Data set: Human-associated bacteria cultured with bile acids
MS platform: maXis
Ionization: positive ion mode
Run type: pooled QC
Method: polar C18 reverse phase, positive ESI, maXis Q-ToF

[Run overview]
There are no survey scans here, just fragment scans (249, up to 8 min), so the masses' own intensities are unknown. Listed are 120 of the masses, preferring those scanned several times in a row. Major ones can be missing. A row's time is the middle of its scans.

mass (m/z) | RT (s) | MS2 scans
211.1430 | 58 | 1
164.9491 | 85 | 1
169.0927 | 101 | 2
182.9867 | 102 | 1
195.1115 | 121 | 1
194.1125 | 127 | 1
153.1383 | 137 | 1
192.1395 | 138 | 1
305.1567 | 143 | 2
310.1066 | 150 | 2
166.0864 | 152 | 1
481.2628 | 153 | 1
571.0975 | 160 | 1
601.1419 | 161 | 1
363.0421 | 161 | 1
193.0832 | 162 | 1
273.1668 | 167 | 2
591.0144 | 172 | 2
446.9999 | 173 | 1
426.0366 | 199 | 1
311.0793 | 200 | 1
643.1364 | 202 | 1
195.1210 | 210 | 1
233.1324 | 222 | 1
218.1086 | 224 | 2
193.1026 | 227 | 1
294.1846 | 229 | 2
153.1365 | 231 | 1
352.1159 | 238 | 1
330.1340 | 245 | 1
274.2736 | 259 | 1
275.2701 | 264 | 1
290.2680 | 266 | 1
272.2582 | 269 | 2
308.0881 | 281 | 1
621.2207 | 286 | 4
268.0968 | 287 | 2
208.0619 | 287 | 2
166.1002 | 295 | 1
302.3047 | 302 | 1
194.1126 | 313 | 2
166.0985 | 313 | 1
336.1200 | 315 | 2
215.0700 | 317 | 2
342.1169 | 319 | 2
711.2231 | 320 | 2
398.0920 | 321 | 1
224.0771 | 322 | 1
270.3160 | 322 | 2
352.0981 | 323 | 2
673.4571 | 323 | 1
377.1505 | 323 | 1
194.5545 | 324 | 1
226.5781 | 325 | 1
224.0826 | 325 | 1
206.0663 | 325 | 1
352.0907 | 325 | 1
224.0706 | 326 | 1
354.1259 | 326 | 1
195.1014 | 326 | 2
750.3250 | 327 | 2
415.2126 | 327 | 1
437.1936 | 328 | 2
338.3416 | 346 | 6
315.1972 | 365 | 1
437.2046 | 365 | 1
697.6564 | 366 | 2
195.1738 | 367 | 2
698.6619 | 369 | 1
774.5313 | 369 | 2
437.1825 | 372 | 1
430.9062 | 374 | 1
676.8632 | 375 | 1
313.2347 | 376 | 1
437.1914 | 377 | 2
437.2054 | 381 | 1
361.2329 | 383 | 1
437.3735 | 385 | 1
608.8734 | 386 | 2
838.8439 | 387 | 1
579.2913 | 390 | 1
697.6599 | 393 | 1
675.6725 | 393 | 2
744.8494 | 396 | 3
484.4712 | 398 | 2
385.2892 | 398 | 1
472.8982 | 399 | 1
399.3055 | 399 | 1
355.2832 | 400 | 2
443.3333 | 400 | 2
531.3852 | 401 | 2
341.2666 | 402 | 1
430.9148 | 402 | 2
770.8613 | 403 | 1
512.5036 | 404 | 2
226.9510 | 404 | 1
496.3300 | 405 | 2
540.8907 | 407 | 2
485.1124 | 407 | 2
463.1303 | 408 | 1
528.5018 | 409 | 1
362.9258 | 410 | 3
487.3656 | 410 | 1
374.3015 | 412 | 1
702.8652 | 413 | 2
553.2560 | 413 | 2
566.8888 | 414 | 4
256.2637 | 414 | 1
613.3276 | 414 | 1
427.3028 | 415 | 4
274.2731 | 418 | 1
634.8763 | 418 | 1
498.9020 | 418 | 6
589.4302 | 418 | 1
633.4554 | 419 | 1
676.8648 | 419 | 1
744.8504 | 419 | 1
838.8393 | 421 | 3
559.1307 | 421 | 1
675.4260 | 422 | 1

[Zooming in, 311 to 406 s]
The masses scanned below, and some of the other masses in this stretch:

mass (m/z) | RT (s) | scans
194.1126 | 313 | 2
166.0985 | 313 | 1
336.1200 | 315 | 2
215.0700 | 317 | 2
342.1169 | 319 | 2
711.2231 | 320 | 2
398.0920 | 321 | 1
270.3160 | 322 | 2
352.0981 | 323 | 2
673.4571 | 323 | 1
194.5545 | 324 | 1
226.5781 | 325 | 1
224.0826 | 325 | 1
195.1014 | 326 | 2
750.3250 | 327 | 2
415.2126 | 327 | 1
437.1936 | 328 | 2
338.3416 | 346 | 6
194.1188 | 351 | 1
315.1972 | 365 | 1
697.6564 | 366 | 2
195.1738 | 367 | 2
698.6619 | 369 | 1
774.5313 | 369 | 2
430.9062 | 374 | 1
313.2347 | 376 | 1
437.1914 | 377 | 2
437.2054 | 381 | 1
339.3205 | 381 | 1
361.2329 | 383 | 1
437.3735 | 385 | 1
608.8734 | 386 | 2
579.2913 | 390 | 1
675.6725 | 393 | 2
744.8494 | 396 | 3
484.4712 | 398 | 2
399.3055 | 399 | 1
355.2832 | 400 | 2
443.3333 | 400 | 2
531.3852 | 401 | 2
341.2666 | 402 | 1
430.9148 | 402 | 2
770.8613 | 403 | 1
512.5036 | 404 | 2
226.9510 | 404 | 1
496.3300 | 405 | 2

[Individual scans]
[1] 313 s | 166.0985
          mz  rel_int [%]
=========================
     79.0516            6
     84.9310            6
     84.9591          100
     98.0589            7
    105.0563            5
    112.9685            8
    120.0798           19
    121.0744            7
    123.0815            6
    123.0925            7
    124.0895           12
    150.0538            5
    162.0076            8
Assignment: Ion formula probably C8H12N3O+. A better scan would help confirm this. Some main peaks are unassigned, so the spectrum may be mixed.

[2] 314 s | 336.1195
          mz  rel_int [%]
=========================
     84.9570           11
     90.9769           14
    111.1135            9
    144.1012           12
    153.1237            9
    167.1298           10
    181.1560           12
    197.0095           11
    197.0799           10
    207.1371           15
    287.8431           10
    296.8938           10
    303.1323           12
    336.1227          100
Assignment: Ion formula probably C18H19NNaO4+. A better scan would help confirm this.

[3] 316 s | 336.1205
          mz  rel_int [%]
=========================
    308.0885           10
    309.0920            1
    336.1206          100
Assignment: C18H19NNaO4+; most likely C18H19NO4 as [M+Na]+. No structure assigned. (p = 0.75).
Ranked candidates for C18H19NO4 [M+Na]+:
Coumarin 314, CCOC(=O)c1cc2cc3c4c(c2oc1=O)CCCN4CCC3 22%
not listed 78%

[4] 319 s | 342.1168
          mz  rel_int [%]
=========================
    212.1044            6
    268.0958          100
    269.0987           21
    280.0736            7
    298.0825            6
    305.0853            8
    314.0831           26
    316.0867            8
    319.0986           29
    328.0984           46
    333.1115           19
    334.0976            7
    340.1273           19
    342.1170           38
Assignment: Formula candidates: C19H20NO3S+, score 0.44.

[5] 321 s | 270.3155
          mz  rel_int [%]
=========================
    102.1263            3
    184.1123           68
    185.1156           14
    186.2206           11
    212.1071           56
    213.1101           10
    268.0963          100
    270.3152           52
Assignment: The ion is C18H40N+. A better scan would help confirm this. Some main peaks are unassigned, so the spectrum may be mixed.

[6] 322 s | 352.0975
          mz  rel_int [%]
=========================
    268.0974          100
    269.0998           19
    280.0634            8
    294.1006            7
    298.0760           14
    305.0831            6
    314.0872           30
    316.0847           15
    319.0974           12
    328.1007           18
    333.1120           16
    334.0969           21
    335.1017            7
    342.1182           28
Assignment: [M+K]+ of C18H19NO4, probably Coumarin 314, CCOC(=O)c1cc2cc3c4c(c2oc1=O)CCCN4CCC3. Some main peaks are unassigned, so the spectrum may be mixed.

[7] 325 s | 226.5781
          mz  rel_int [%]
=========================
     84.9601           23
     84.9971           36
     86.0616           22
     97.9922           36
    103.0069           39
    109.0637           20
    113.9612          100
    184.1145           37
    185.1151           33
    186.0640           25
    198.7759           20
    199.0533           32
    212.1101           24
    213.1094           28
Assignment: Unknown.

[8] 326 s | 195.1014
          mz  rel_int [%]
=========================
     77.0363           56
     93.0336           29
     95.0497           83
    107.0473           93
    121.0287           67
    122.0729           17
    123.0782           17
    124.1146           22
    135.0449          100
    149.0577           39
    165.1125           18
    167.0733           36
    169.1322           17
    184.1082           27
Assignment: The ion is C11H15O3+. A better scan would help confirm this. Some main peaks are unassigned, so the spectrum may be mixed.

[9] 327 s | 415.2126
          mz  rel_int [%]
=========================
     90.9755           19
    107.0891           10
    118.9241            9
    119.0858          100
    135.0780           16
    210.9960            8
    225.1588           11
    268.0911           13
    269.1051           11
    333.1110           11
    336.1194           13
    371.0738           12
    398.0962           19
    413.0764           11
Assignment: The ion is C24H31O6+. A better scan would help confirm this. Some main peaks are unassigned, so the spectrum may be mixed.

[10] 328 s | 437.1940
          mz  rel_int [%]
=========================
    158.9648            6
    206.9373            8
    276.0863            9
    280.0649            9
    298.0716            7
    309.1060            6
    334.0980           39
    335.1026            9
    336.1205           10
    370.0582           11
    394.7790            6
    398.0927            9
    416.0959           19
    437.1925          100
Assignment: Ion formula probably C24H30NaO6+. A better scan would help confirm this.

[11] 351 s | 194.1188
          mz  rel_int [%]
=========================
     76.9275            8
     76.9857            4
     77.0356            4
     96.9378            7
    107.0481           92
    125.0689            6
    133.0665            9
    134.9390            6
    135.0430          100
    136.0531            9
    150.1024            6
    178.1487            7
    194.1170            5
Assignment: The ion is C11H16NO2+. A better scan would help confirm this.

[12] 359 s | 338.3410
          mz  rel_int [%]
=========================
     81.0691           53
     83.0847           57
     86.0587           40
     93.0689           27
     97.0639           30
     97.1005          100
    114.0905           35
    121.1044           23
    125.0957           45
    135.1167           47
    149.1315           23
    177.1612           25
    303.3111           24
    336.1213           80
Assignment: The ion is C22H44NO+.

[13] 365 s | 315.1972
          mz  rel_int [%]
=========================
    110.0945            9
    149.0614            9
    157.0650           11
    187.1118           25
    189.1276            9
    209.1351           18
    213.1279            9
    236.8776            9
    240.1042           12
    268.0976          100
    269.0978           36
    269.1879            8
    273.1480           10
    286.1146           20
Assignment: Ion formula probably C20H27O3+. A better scan would help confirm this. Some main peaks are unassigned, so the spectrum may be mixed.

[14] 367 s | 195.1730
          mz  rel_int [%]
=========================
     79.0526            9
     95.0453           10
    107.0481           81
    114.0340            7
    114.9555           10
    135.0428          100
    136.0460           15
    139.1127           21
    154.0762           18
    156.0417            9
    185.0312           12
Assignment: Ion formula probably C13H23O+. A better scan would help confirm this. Some main peaks are unassigned, so the spectrum may be mixed.

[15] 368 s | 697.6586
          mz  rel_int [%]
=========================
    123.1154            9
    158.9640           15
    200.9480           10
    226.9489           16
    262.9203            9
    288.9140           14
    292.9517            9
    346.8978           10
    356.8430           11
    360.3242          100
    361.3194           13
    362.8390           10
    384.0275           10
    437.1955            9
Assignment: Ion formula probably C44H86N2NaO2+. A better scan would help confirm this. (p = 0.69)

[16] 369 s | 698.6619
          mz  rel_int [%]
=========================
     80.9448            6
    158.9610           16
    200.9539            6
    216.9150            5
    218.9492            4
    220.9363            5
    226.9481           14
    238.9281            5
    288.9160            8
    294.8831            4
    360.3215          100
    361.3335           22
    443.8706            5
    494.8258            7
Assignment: Likely inorganic or metal-containing ion. (p = 0.65)

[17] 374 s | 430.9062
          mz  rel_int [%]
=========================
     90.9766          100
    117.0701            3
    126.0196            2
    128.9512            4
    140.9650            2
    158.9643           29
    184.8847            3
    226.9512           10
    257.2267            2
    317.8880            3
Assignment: Likely inorganic or metal-containing ion. (p = 0.80)

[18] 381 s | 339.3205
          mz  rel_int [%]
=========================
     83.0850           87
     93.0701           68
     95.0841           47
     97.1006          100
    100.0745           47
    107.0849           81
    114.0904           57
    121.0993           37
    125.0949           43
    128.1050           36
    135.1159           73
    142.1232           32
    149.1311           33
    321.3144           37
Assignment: Low-mass fragments fit 135.1159 C10H15+, 107.0849 C8H11+, 97.1006 C7H13+, 93.0701 C7H9+, 83.0850 C6H11+.

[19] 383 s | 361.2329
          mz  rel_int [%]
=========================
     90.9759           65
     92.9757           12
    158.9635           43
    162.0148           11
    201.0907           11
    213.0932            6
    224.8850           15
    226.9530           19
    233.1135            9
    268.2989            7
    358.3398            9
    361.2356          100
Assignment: Ion formula probably C20H34NaO4+. A better scan would help confirm this. Some main peaks are unassigned, so the spectrum may be mixed.

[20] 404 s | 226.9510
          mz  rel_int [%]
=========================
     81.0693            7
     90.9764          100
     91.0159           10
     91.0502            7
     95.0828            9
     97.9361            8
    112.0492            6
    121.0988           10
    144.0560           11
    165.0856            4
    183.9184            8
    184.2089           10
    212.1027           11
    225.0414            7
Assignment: Likely salt cluster ion. A better scan would help confirm this. (p = 0.95)

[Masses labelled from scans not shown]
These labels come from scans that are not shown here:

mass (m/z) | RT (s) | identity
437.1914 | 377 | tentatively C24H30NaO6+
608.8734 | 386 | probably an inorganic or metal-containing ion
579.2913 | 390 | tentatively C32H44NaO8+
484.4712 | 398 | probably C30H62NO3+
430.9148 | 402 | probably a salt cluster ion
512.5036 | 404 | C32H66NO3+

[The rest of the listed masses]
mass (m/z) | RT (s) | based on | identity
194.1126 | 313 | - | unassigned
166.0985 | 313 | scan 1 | tentatively C8H12N3O+ (the spectrum may be mixed)
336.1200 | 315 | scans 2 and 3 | probably C18H19NO4 [M+Na]+
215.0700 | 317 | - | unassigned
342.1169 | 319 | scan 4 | unassigned
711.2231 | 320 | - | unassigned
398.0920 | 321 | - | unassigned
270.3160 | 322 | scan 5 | probably C18H40N+ (the spectrum may be mixed)
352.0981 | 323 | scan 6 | likely Coumarin 314, C18H19NO4 [M+K]+ (the spectrum may be mixed), usually a lab contaminant
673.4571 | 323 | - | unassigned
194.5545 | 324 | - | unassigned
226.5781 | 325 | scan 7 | unassigned
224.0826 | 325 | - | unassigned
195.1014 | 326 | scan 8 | probably C11H15O3+ (the spectrum may be mixed)
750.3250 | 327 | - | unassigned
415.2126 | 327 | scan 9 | probably C24H31O6+ (the spectrum may be mixed)
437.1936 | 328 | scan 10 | tentatively C24H30NaO6+
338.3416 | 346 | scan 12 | probably C22H44NO+
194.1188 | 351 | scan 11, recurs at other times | probably C11H16NO2+ (perhaps background, or a peak's tail)
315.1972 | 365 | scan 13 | tentatively C20H27O3+ (the spectrum may be mixed)
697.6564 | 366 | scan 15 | tentatively C44H86N2NaO2+
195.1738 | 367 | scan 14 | tentatively C13H23O+ (the spectrum may be mixed)
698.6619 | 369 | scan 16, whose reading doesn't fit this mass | unassigned
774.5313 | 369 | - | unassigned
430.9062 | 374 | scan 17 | probably an inorganic or metal-containing ion
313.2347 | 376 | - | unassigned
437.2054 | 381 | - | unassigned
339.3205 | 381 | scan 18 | unassigned
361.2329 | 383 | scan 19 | tentatively C20H34NaO4+ (the spectrum may be mixed)
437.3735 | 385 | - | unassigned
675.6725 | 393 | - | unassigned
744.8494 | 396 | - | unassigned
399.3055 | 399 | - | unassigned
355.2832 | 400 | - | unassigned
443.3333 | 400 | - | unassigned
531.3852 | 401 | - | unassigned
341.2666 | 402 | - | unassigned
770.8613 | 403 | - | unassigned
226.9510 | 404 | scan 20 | probably a salt cluster ion
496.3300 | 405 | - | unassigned